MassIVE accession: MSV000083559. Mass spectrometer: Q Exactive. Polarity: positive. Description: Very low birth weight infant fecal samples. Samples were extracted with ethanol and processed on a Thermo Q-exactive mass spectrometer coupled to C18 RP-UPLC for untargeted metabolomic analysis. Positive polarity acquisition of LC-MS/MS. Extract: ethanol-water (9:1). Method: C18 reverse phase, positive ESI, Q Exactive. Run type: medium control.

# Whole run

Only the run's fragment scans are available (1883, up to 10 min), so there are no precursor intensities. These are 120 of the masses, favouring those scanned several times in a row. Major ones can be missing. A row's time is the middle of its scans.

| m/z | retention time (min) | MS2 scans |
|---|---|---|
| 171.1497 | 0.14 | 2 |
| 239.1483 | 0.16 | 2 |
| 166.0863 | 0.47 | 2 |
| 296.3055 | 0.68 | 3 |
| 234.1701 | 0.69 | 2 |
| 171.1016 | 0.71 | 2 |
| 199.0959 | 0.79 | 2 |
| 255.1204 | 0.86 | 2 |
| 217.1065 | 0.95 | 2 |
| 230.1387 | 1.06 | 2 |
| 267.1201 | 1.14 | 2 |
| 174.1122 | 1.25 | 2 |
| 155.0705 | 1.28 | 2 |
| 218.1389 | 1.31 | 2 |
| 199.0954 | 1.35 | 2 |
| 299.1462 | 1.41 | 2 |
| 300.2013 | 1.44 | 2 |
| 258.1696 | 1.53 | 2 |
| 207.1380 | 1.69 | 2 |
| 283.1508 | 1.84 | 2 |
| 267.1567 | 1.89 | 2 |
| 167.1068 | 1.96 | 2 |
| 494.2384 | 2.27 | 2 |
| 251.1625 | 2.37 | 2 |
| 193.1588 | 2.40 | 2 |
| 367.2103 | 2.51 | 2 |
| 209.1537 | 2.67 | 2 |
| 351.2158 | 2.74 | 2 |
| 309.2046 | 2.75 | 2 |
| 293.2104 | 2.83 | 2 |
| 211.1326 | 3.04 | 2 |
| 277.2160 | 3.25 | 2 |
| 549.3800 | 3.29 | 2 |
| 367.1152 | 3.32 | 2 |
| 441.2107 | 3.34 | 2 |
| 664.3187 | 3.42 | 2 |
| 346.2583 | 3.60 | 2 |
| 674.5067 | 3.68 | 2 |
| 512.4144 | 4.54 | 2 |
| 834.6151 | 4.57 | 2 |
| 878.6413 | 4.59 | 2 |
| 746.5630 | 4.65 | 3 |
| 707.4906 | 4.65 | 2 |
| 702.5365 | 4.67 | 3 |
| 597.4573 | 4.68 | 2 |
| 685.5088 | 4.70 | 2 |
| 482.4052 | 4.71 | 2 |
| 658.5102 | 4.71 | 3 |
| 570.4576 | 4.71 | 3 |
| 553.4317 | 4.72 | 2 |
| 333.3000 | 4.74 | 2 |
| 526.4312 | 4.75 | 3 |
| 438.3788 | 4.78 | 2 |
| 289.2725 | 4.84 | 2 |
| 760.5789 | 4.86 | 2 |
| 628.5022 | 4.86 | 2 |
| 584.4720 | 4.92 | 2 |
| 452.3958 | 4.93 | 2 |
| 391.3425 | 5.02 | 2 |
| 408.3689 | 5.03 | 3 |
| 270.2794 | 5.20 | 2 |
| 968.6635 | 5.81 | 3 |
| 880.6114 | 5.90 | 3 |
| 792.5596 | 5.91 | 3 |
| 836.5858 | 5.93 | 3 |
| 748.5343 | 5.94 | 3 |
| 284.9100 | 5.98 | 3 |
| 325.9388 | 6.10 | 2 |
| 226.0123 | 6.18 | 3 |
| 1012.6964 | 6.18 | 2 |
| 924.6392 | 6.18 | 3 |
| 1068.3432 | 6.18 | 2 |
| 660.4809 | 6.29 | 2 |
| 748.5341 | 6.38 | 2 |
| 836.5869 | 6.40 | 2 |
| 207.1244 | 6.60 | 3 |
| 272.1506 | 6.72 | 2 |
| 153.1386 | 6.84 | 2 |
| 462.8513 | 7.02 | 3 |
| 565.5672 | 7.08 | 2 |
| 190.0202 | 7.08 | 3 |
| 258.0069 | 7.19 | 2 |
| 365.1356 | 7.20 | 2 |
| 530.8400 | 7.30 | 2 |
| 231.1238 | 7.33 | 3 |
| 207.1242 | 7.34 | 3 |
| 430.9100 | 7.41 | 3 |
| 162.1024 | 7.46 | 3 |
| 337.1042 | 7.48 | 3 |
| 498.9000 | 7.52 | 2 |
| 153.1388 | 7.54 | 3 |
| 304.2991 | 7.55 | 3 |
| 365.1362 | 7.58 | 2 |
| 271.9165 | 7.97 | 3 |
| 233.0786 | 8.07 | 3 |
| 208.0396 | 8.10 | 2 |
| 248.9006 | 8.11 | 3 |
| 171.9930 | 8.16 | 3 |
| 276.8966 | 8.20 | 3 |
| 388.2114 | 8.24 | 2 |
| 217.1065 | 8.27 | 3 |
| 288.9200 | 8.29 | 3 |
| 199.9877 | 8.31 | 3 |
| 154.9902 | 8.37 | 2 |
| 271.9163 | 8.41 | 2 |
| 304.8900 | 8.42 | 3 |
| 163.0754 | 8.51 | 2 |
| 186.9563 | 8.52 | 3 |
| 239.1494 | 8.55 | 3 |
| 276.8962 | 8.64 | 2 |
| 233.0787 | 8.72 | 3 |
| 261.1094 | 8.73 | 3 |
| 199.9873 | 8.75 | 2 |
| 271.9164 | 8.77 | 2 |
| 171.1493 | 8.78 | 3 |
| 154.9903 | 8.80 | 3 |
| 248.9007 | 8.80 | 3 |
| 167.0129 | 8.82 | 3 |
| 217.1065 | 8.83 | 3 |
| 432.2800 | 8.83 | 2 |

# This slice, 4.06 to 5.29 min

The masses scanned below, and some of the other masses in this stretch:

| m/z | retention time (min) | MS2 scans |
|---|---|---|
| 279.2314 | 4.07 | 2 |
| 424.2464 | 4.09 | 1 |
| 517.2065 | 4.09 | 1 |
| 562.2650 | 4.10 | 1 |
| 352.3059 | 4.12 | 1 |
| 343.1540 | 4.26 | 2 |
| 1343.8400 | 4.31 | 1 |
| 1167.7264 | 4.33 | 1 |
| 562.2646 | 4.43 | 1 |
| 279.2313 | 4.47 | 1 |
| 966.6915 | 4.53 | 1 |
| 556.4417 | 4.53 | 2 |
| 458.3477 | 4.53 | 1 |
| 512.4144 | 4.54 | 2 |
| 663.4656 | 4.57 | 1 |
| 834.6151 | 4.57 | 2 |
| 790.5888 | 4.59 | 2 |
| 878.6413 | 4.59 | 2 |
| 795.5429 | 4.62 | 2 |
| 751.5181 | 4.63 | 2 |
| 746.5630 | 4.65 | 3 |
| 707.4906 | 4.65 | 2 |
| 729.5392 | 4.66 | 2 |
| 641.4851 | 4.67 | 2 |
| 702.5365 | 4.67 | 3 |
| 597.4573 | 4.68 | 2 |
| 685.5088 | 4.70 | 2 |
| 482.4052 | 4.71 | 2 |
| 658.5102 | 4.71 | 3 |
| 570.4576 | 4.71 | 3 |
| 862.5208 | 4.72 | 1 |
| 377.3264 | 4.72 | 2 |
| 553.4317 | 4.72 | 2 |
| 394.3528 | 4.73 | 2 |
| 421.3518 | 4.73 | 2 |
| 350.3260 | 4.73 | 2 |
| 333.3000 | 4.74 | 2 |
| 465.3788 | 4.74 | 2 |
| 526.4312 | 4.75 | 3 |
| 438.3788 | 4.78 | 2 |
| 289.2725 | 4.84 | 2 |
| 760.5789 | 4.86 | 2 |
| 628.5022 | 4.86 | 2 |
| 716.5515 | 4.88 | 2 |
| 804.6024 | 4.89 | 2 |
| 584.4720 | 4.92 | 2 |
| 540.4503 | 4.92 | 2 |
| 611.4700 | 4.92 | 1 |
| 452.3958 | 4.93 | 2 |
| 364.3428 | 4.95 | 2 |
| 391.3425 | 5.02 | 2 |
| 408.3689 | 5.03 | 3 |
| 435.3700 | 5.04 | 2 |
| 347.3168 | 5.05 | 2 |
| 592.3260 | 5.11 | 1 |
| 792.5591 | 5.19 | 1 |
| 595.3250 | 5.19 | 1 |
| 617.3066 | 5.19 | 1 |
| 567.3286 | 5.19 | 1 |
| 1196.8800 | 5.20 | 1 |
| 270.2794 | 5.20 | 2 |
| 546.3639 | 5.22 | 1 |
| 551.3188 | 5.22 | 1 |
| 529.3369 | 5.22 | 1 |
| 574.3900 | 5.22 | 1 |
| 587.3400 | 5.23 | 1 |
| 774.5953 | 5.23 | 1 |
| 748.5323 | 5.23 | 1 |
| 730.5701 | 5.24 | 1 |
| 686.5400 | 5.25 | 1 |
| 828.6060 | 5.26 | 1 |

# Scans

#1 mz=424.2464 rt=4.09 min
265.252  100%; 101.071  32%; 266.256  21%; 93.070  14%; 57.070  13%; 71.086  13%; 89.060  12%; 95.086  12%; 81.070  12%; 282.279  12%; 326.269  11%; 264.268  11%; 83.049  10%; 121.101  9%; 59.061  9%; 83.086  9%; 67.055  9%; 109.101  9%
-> Tentative composition C24H35NNaO4+. This ion alone may not settle the call.
Assigned peaks:
- m/z 265.252 C18H33O+
- m/z 121.101 C9H13+
- m/z 109.101 C8H13+
- m/z 95.086 C7H11+
- m/z 93.070 C7H9+
- m/z 83.086 C6H11+
- m/z 83.049 C5H7O+
- m/z 81.070 C6H9+
- m/z 71.086 C5H11+
- m/z 67.055 C5H7+
- m/z 57.070 C4H9+

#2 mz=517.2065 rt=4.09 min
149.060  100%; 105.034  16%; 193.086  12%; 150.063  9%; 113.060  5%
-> Tentative composition C27H33O10+. Class: Benzene and substituted derivatives.
Assigned peaks:
- m/z 193.086 C11H13O3+
- m/z 149.060 C9H9O2+
- m/z 113.060 C6H9O2+
- m/z 105.034 C7H5O+

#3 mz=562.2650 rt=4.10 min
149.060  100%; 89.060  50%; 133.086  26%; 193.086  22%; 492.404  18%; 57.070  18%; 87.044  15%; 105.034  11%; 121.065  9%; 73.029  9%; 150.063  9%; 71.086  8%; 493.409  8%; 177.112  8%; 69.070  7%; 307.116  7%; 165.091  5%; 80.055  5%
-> Tentative composition C29H40NO10+.
Assigned peaks:
- m/z 307.116 C16H19O6+
- m/z 193.086 C11H13O3+
- m/z 177.112 C8H17O4+
- m/z 165.091 C10H13O2+
- m/z 149.060 C9H9O2+
- m/z 133.086 C6H13O3+
- m/z 121.065 C8H9O+
- m/z 105.034 C7H5O+
- m/z 89.060 C4H9O2+
- m/z 87.044 C4H7O2+
- m/z 73.029 C3H5O2+
- m/z 71.086 C5H11+
- m/z 69.070 C5H9+
- m/z 57.070 C4H9+

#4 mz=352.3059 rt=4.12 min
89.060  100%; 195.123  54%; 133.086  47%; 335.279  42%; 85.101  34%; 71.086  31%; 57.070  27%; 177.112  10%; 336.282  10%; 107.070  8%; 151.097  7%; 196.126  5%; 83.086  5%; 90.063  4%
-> Likely formula C18H38O5 ([M+NH4]+, ion C18H42NO5+). Class: Organooxygen compounds.
Chance of each structure for C18H38O5 [M+NH4]+:
- 2-[2-[2-(2-decoxyethoxy)ethoxy]ethoxy]ethanol, CCCCCCCCCCOCCOCCOCCOCCO 37%
- 2-[2-[2-[2-(8-methylnonoxy)ethoxy]ethoxy]ethoxy]ethanol, CC(C)CCCCCCCOCCOCCOCCOCCO 5%
- something else 58%
Assigned peaks:
- m/z 335.279 C18H39O5+ (NH3 lost)
- m/z 195.123 C8H19O5+
- m/z 151.097 C6H15O4+
- m/z 107.070 C4H11O3+
- m/z 85.101 C6H13+
- m/z 83.086 C6H11+
- m/z 71.086 C5H11+
- m/z 57.070 C4H9+

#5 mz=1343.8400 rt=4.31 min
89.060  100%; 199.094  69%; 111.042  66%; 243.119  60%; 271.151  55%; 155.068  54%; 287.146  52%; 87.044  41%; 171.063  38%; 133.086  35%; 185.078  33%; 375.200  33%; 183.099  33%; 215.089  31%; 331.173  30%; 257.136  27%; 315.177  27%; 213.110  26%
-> Fragments with one fitting formula: 89.060 C4H9O2+, 87.044 C4H7O2+. Possible markers: 89.060 (polyethylene glycol unit). No confident formula. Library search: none.

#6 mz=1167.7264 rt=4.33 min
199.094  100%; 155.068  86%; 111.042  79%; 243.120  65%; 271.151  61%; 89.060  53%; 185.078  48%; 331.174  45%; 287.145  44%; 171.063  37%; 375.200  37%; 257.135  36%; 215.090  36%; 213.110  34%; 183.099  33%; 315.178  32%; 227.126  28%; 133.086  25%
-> Fragments with one fitting formula: 89.060 C4H9O2+. Possible markers: 89.060 (polyethylene glycol unit). No confident formula. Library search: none.

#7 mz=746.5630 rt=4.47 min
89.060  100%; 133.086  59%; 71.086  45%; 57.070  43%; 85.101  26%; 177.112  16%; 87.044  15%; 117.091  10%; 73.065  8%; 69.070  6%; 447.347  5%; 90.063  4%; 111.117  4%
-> Likely formula C37H76O13 ([M+NH4]+, ion C37H80NO13+). Class: Organooxygen compounds.
Assigned peaks:
- m/z 177.112 C8H17O4+
- m/z 133.086 C6H13O3+
- m/z 117.091 C6H13O2+
- m/z 111.117 C8H15+
- m/z 89.060 C4H9O2+
- m/z 87.044 C4H7O2+
- m/z 85.101 C6H13+
- m/z 73.065 C4H9O+
- m/z 71.086 C5H11+
- m/z 69.070 C5H9+
- m/z 57.070 C4H9+

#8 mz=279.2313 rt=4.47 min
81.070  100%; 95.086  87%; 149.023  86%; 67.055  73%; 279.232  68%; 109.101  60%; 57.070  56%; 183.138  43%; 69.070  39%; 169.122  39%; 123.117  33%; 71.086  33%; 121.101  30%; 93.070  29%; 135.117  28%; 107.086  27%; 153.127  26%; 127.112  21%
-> The ion is C18H31O2+. Class: Fatty Acyls.
Assigned peaks:
- m/z 279.232 C18H31O2+ (precursor)
- m/z 183.138 C11H19O2+ (C7H12 lost)
- m/z 169.122 C10H17O2+
- m/z 153.127 C10H17O+
- m/z 135.117 C10H15+
- m/z 127.112 C8H15O+
- m/z 123.117 C9H15+
- m/z 121.101 C9H13+
- m/z 109.101 C8H13+
- m/z 107.086 C8H11+
- m/z 95.086 C7H11+
- m/z 93.070 C7H9+
- m/z 81.070 C6H9+
- m/z 71.086 C5H11+
- m/z 69.070 C5H9+
- m/z 67.055 C5H7+
- m/z 57.070 C4H9+

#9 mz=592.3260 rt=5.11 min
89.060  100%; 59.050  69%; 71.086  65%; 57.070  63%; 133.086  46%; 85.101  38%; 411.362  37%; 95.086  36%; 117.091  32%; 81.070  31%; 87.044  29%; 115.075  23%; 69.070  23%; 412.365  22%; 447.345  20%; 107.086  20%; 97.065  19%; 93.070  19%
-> Fragments with one fitting formula: 133.086 C6H13O3+, 107.086 C8H11+, 95.086 C7H11+, 93.070 C7H9+, 89.060 C4H9O2+, 87.044 C4H7O2+, 85.101 C6H13+, 81.070 C6H9+, 71.086 C5H11+, 69.070 C5H9+, 59.050 C3H7O+, 57.070 C4H9+. Possible markers: 133.086 (polyethylene glycol unit), 89.060 (polyethylene glycol unit). Formula candidates: C28H51NO10P+, score 0.39. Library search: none.

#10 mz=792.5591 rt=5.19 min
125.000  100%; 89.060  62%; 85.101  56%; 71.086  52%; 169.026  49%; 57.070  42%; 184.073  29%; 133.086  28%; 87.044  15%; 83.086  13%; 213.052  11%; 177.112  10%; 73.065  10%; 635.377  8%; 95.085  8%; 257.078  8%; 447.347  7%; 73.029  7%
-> Fragments with one fitting formula: 133.086 C6H13O3+, 95.085 C7H11+, 89.060 C4H9O2+, 87.044 C4H7O2+, 85.101 C6H13+, 83.086 C6H11+, 73.065 C4H9O+, 73.029 C3H5O2+, 71.086 C5H11+, 57.070 C4H9+. Possible markers: 133.086 (polyethylene glycol unit), 89.060 (polyethylene glycol unit). No confident formula. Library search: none.

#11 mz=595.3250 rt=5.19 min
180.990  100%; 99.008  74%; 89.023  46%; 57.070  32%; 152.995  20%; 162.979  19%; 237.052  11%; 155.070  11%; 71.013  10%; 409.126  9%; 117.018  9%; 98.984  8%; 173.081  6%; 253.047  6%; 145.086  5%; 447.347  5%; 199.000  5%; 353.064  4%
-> Tentative composition C28H52O11P+.
Assigned peaks:
- m/z 409.126 C16H26O10P+
- m/z 353.064 C12H18O10P+
- m/z 253.047 C8H14O7P+
- m/z 237.052 C8H14O6P+
- m/z 199.000 C4H8O7P+
- m/z 180.990 C4H6O6P+
- m/z 173.081 C8H13O4+
- m/z 162.979 C4H4O5P+
- m/z 155.070 C8H11O3+
- m/z 152.995 C3H6O5P+
- m/z 145.086 C7H13O3+
- m/z 117.018 C4H5O4+
- m/z 99.008 C4H3O3+
- m/z 98.984 H4O4P+
- m/z 89.023 C3H5O3+
- m/z 71.013 C3H3O2+
- m/z 57.070 C4H9+

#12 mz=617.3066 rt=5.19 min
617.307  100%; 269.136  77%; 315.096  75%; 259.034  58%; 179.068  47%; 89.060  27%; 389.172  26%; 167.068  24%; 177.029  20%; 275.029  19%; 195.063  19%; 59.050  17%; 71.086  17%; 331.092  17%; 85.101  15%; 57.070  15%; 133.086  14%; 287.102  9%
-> Fragments with one fitting formula: 89.060 C4H9O2+, 85.101 C6H13+, 71.086 C5H11+, 59.050 C3H7O+, 57.070 C4H9+. Possible markers: 89.060 (polyethylene glycol unit). No confident formula. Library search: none.

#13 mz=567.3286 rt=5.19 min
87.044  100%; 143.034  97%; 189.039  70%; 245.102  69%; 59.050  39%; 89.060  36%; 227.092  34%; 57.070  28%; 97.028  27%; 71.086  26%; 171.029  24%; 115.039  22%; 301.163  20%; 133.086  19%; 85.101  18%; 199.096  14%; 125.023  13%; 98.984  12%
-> Fragments with one fitting formula: 115.039 C5H7O3+, 89.060 C4H9O2+, 87.044 C4H7O2+, 85.101 C6H13+, 71.086 C5H11+, 59.050 C3H7O+, 57.070 C4H9+. Possible markers: 89.060 (polyethylene glycol unit). Formula candidates: C29H47N2O9+, score 0.25; C27H52O10P+, score 0.21; C34H47O7+, score 0.08. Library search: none.

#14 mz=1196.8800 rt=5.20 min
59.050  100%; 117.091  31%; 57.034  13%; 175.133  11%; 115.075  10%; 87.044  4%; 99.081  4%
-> [M+NH4]+ of C60H122O21; best candidate, uncertain: CC(O)COC(C)COC(C)COC(C)COC(C)COC(C)COC(C)COC(C)COC(C)COC(C)COC(C)COC(C)COC(C)COC(C)COC(C)COC(C)COC(C)COC(C)COC(C)COC(C)CO. Class: Organooxygen compounds.
Chance of each structure for C60H122O21 [M+NH4]+:
- CC(O)COC(C)COC(C)COC(C)COC(C)COC(C)COC(C)COC(C)COC(C)COC(C)COC(C)COC(C)COC(C)COC(C)COC(C)COC(C)COC(C)COC(C)COC(C)COC(C)CO 53%
- something else 47%
Assigned peaks:
- m/z 175.133 C9H19O3+
- m/z 117.091 C6H13O2+
- m/z 115.075 C6H11O2+
- m/z 99.081 C6H11O+
- m/z 87.044 C4H7O2+
- m/z 59.050 C3H7O+
- m/z 57.034 C3H5O+

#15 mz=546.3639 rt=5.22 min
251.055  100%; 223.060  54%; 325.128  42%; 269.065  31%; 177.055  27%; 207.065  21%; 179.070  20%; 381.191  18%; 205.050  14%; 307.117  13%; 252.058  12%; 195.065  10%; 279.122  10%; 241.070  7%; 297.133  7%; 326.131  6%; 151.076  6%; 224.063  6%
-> Likely formula C28H48O9 ([M+NH4]+, ion C28H52NO9+).
Assigned peaks:
- m/z 297.133 C15H21O6+
- m/z 279.122 C15H19O5+
- m/z 269.065 C12H13O7+
- m/z 251.055 C12H11O6+
- m/z 241.070 C11H13O6+
- m/z 223.060 C11H11O5+
- m/z 207.065 C11H11O4+
- m/z 205.050 C11H9O4+
- m/z 195.065 C10H11O4+
- m/z 179.070 C10H11O3+
- m/z 177.055 C10H9O3+
- m/z 151.076 C9H11O2+

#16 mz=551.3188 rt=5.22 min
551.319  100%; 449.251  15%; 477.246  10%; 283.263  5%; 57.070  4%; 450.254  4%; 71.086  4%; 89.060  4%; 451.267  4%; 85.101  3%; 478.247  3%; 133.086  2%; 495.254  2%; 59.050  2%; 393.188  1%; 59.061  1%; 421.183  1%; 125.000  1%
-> Appears at about the same time as scan 15, and together they fit one molecule, C28H48O9, as [M+NH4]+ there and [M+Na]+ here. The ion is then C28H48NaO9+.
Assigned peaks:
- m/z 551.319 C28H48NaO9+ (precursor)
- m/z 495.254 C24H40NaO9+ (C4H8 lost)
- m/z 477.246 C24H38NaO8+ (C4H10O lost)
- m/z 449.251 C23H38NaO7+
- m/z 421.183 C20H30NaO8+
- m/z 393.188 C19H30NaO7+
- m/z 283.263 C18H35O2+
- m/z 133.086 C6H13O3+
- m/z 89.060 C4H9O2+
- m/z 85.101 C6H13+
- m/z 71.086 C5H11+
- m/z 59.050 C3H7O+
- m/z 57.070 C4H9+

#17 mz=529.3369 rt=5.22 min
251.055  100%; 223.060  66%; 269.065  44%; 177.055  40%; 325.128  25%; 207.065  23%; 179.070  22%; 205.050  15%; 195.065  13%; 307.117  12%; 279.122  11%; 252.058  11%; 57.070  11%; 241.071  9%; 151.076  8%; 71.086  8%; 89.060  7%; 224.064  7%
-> Comes out with scan 15, and the two masses fit one molecule, C28H48O9, as [M+NH4]+ there and [M+H]+ here. So this ion is probably C28H49O9+.
Assigned peaks:
- m/z 279.122 C15H19O5+
- m/z 269.065 C12H13O7+
- m/z 251.055 C12H11O6+
- m/z 241.071 C11H13O6+
- m/z 223.060 C11H11O5+
- m/z 207.065 C11H11O4+
- m/z 205.050 C11H9O4+
- m/z 195.065 C10H11O4+
- m/z 179.070 C10H11O3+
- m/z 177.055 C10H9O3+
- m/z 151.076 C9H11O2+
- m/z 89.060 C4H9O2+
- m/z 71.086 C5H11+
- m/z 57.070 C4H9+

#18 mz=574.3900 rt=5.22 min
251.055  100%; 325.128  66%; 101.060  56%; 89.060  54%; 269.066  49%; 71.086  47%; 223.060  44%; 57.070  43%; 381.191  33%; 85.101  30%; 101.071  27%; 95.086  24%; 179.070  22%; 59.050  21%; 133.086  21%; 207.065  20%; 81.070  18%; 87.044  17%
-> Fragments with one fitting formula: 101.071 C4H9N2O+, 95.086 C7H11+, 89.060 C4H9O2+, 87.044 C4H7O2+, 85.101 C6H13+, 81.070 C6H9+, 71.086 C5H11+, 59.050 C3H7O+, 57.070 C4H9+. Possible markers: 89.060 (polyethylene glycol unit). Formula candidates: C30H57NO7P+, score 0.18. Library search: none.

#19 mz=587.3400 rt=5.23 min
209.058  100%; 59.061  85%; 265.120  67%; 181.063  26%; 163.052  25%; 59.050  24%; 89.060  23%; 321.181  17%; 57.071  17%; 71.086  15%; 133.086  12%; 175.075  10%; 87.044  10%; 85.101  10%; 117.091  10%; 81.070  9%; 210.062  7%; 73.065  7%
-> Fragments with one fitting formula: 133.086 C6H13O3+, 89.060 C4H9O2+, 87.044 C4H7O2+, 85.101 C6H13+, 81.070 C6H9+, 73.065 C4H9O+, 71.086 C5H11+, 59.061 C2H7N2+, 59.050 C3H7O+, 57.071 C4H9+. Possible markers: 89.060 (polyethylene glycol unit). No confident formula. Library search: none.

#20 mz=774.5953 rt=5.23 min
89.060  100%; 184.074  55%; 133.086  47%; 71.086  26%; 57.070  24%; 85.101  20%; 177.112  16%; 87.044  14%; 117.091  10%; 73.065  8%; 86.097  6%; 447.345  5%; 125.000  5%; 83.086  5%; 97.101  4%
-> Fragments with one fitting formula: 117.091 C6H13O2+, 89.060 C4H9O2+, 87.044 C4H7O2+, 86.097 C5H12N+, 85.101 C6H13+, 73.065 C4H9O+, 71.086 C5H11+, 57.070 C4H9+. Possible markers: 89.060 (polyethylene glycol unit). No confident formula. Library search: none.

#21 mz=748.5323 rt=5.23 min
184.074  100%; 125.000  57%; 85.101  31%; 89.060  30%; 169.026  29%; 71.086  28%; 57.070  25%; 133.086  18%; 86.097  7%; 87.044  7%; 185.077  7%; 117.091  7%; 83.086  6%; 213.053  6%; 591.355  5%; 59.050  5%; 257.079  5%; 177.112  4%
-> Tentative composition C36H79NO12P+. A better scan would help confirm this.
Assigned peaks:
- m/z 257.079 C8H18O7P+
- m/z 213.053 C6H14O6P+
- m/z 184.074 C5H15NO4P+
- m/z 177.112 C8H17O4+
- m/z 169.026 C4H10O5P+
- m/z 133.086 C6H13O3+
- m/z 125.000 C2H6O4P+
- m/z 117.091 C6H13O2+
- m/z 89.060 C4H9O2+
- m/z 87.044 C4H7O2+
- m/z 85.101 C6H13+
- m/z 83.086 C6H11+
- m/z 71.086 C5H11+
- m/z 59.050 C3H7O+
- m/z 57.070 C4H9+

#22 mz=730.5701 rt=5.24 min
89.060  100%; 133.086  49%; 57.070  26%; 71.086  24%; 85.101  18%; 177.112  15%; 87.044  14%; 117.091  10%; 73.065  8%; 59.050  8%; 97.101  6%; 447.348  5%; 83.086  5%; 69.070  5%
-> [M+NH4]+ of C37H76O12; a weak lead is CCCCCCCCCCCCCCCOCCOCCOCCOCCOCCOCCOCCOCCOCCOCCOCCO or something close to it.
Assigned peaks:
- m/z 177.112 C8H17O4+
- m/z 133.086 C6H13O3+
- m/z 117.091 C6H13O2+
- m/z 97.101 C7H13+
- m/z 89.060 C4H9O2+
- m/z 87.044 C4H7O2+
- m/z 85.101 C6H13+
- m/z 83.086 C6H11+
- m/z 73.065 C4H9O+
- m/z 71.086 C5H11+
- m/z 69.070 C5H9+
- m/z 59.050 C3H7O+
- m/z 57.070 C4H9+

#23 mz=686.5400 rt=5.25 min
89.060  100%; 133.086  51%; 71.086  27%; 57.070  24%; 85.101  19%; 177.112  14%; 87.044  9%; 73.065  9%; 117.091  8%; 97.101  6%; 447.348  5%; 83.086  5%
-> [M+NH4]+ of C35H72O11; a weak lead is CCCCCCCCCCCCCCCOCCOCCOCCOCCOCCOCCOCCOCCOCCOCCO or something close to it. Class: Organooxygen compounds.
Chance of each structure for C35H72O11 [M+NH4]+:
- CCCCCCCCCCCCCCCOCCOCCOCCOCCOCCOCCOCCOCCOCCOCCO 40%
- something else 60%
Assigned peaks:
- m/z 177.112 C8H17O4+
- m/z 133.086 C6H13O3+
- m/z 117.091 C6H13O2+
- m/z 97.101 C7H13+
- m/z 89.060 C4H9O2+
- m/z 87.044 C4H7O2+
- m/z 85.101 C6H13+
- m/z 83.086 C6H11+
- m/z 73.065 C4H9O+
- m/z 71.086 C5H11+
- m/z 57.070 C4H9+

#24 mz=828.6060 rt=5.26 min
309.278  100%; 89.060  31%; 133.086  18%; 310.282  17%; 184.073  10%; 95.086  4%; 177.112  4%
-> [M+NH4]+ of C42H82O14; a weak lead is CCCCCCCCC=CCCCCCCCC(=O)OCCOCCOCCOCCOCCOCCOCCOCCOCCOCCOCCOCCO or something close to it.
Assigned peaks:
- m/z 309.278 C20H37O2+
- m/z 177.112 C8H17O4+
- m/z 133.086 C6H13O3+
- m/z 95.086 C7H11+
- m/z 89.060 C4H9O2+

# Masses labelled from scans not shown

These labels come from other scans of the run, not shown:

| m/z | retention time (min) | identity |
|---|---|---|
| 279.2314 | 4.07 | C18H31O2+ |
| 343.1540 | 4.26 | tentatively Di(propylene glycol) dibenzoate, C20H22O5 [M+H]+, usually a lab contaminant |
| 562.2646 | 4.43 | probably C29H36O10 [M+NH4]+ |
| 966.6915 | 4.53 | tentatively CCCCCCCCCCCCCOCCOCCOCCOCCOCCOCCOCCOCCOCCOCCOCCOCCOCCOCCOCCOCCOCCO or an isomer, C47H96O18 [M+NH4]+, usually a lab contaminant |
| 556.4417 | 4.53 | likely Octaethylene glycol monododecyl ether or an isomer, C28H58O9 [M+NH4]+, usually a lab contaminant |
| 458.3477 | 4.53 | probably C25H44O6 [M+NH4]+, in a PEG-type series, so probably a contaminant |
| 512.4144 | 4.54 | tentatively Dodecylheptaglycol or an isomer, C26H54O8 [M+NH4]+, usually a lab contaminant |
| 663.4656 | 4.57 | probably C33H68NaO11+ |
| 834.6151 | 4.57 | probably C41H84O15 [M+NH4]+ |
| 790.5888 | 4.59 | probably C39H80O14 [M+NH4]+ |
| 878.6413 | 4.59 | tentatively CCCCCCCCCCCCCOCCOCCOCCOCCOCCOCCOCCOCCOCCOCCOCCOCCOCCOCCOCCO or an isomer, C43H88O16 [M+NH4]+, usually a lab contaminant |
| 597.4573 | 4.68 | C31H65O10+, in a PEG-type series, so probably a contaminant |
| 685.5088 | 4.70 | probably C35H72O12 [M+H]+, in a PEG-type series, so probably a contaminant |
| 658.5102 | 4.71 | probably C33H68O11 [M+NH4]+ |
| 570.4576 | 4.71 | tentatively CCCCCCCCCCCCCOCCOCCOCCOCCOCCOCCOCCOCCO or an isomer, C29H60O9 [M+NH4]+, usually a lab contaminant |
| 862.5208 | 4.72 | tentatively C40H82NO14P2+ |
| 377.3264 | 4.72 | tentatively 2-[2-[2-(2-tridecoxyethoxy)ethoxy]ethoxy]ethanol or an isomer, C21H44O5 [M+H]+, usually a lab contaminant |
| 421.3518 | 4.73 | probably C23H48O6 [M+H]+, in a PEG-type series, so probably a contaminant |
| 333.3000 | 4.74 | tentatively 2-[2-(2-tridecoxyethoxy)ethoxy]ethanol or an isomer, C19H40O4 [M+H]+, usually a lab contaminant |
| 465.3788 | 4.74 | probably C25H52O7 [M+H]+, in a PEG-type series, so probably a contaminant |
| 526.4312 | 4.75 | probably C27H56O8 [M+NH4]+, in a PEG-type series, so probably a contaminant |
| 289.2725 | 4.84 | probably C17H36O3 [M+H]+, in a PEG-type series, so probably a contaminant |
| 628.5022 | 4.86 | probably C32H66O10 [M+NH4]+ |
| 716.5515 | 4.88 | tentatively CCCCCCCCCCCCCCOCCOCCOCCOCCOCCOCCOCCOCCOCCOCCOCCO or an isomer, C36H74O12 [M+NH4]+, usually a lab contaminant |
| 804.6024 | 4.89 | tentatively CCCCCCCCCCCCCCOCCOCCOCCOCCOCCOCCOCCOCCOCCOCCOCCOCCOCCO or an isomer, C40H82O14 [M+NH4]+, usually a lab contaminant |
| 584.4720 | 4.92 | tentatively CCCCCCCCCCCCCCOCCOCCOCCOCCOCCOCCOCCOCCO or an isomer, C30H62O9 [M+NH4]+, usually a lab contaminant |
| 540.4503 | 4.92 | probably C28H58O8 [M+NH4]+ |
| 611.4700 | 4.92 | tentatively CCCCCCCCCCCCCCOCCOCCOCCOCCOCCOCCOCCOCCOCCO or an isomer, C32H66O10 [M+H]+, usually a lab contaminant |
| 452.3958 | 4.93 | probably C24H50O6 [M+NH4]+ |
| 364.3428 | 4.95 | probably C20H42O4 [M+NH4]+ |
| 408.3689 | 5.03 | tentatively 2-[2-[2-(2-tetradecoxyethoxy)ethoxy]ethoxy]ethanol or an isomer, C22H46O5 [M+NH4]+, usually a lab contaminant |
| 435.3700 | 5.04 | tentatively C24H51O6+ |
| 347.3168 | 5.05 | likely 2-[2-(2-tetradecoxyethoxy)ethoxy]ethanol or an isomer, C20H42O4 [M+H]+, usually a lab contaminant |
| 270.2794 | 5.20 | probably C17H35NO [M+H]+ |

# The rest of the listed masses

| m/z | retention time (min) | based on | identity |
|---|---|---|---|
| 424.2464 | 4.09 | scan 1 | tentatively C24H35NNaO4+ |
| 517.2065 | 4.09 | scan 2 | tentatively C27H33O10+ |
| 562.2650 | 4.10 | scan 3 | tentatively C29H40NO10+ |
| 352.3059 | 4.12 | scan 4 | probably C18H38O5 [M+NH4]+, in a PEG-type series, so probably a contaminant |
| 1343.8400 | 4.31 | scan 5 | unknown |
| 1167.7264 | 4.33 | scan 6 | unknown |
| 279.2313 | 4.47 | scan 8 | C18H31O2+ |
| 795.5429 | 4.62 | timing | probably [M+Na]+ of the molecule that gives 790.5888 (C39H80O14) |
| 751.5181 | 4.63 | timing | probably [M+Na]+ of the molecule that gives 746.5630 (C37H76O13) |
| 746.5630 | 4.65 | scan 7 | probably C37H76O13 [M+NH4]+ |
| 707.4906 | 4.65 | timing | probably [M+Na]+ of the molecule that gives 685.5088 (C35H72O12), in a PEG-type series, so probably a contaminant |
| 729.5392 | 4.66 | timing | probably [M+H]+ of the molecule that gives 746.5630 (C37H76O13) |
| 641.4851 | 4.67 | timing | probably [M+H]+ of the molecule that gives 658.5102 (C33H68O11) |
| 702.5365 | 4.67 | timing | probably [M+NH4]+ of the molecule that gives 685.5088 (C35H72O12), in a PEG-type series, so probably a contaminant |
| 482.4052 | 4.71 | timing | probably [M+NH4]+ of the molecule that gives 465.3788 (C25H52O7), in a PEG-type series, so probably a contaminant |
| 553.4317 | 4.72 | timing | probably [M+H]+ of the molecule that gives 570.4576 (tentatively CCCCCCCCCCCCCOCCOCCOCCOCCOCCOCCOCCOCCO or an isomer), usually a lab contaminant |
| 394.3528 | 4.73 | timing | probably [M+NH4]+ of the molecule that gives 377.3264 (C21H44O5), usually a lab contaminant |
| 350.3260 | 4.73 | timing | probably [M+NH4]+ of the molecule that gives 333.3000 (tentatively 2-[2-(2-tridecoxyethoxy)ethoxy]ethanol or an isomer), usually a lab contaminant |
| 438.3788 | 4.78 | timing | probably [M+NH4]+ of the molecule that gives 421.3518 (C23H48O6), in a PEG-type series, so probably a contaminant |
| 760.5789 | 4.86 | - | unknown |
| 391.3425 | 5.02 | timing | probably [M+H]+ of the molecule that gives 408.3689 (C22H46O5), usually a lab contaminant |
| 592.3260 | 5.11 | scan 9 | unknown |
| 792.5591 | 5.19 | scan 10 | unknown |
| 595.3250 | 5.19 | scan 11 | tentatively C28H52O11P+ |
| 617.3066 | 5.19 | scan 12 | unknown |
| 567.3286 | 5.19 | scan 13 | unknown |
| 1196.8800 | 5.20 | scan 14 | tentatively CC(O)COC(C)COC(C)COC(C)COC(C)COC(C)COC(C)COC(C)COC(C)COC(C)COC(C)COC(C)COC(C)COC(C)COC(C)COC(C)COC(C)COC(C)COC(C)COC(C)CO, C60H122O21 [M+NH4]+, usually a lab contaminant |
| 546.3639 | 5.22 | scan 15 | probably C28H48O9 [M+NH4]+ |
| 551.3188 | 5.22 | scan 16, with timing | probably [M+Na]+ of the molecule that gives 546.3639 (C28H48O9) |
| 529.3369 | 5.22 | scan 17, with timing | probably [M+H]+ of the molecule that gives 546.3639 (C28H48O9) |
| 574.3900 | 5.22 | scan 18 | unknown |
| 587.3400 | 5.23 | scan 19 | unknown |
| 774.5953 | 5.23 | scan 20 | unknown |
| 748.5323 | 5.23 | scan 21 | tentatively C36H79NO12P+ |
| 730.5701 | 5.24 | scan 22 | tentatively CCCCCCCCCCCCCCCOCCOCCOCCOCCOCCOCCOCCOCCOCCOCCOCCO or an isomer, C37H76O12 [M+NH4]+, usually a lab contaminant |
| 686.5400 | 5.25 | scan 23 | tentatively CCCCCCCCCCCCCCCOCCOCCOCCOCCOCCOCCOCCOCCOCCOCCO or an isomer, C35H72O11 [M+NH4]+, usually a lab contaminant |
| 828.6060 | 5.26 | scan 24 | tentatively CCCCCCCCC=CCCCCCCCC(=O)OCCOCCOCCOCCOCCOCCOCCOCCOCCOCCOCCOCCO or an isomer, C42H82O14 [M+NH4]+, usually a lab contaminant |

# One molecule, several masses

- At 4.59 min, 2 masses probably come from one molecule, C39H80O14: 790.5888 [M+NH4]+ and 795.5429 [M+Na]+.
- At 4.65 min, 3 masses probably come from one molecule, C37H76O13: 746.5630 [M+NH4]+, 729.5392 [M+H]+ and 751.5181 [M+Na]+.
- At 4.70 min, 3 masses probably come from one molecule, C35H72O12, in a PEG-type series, so probably a contaminant: 685.5088 [M+H]+, 707.4906 [M+Na]+ and 702.5365 [M+NH4]+.
- At 4.71 min, 2 masses probably come from one molecule, C33H68O11: 658.5102 [M+NH4]+ and 641.4851 [M+H]+.
- At 4.71 min, 2 masses probably come from one molecule, tentatively CCCCCCCCCCCCCOCCOCCOCCOCCOCCOCCOCCOCCO or an isomer (C29H60O9), usually a lab contaminant: 570.4576 [M+NH4]+ and 553.4317 [M+H]+.
- At 4.72 min, 2 masses probably come from one molecule, tentatively 2-[2-[2-(2-tridecoxyethoxy)ethoxy]ethoxy]ethanol or an isomer (C21H44O5), usually a lab contaminant: 377.3264 [M+H]+ and 394.3528 [M+NH4]+.
- At 4.73 min, 2 masses probably come from one molecule, C23H48O6, in a PEG-type series, so probably a contaminant: 421.3518 [M+H]+ and 438.3788 [M+NH4]+.
- At 4.74 min, 2 masses probably come from one molecule, tentatively 2-[2-(2-tridecoxyethoxy)ethoxy]ethanol or an isomer (C19H40O4), usually a lab contaminant: 333.3000 [M+H]+ and 350.3260 [M+NH4]+.
- At 4.74 min, 2 masses probably come from one molecule, C25H52O7, in a PEG-type series, so probably a contaminant: 465.3788 [M+H]+ and 482.4052 [M+NH4]+.
- At 5.03 min, 2 masses probably come from one molecule, tentatively 2-[2-[2-(2-tetradecoxyethoxy)ethoxy]ethoxy]ethanol or an isomer (C22H46O5), usually a lab contaminant: 408.3689 [M+NH4]+ and 391.3425 [M+H]+.
- At 5.22 min, 3 masses probably come from one molecule, C28H48O9: 546.3639 [M+NH4]+, 529.3369 [M+H]+ and 551.3188 [M+Na]+.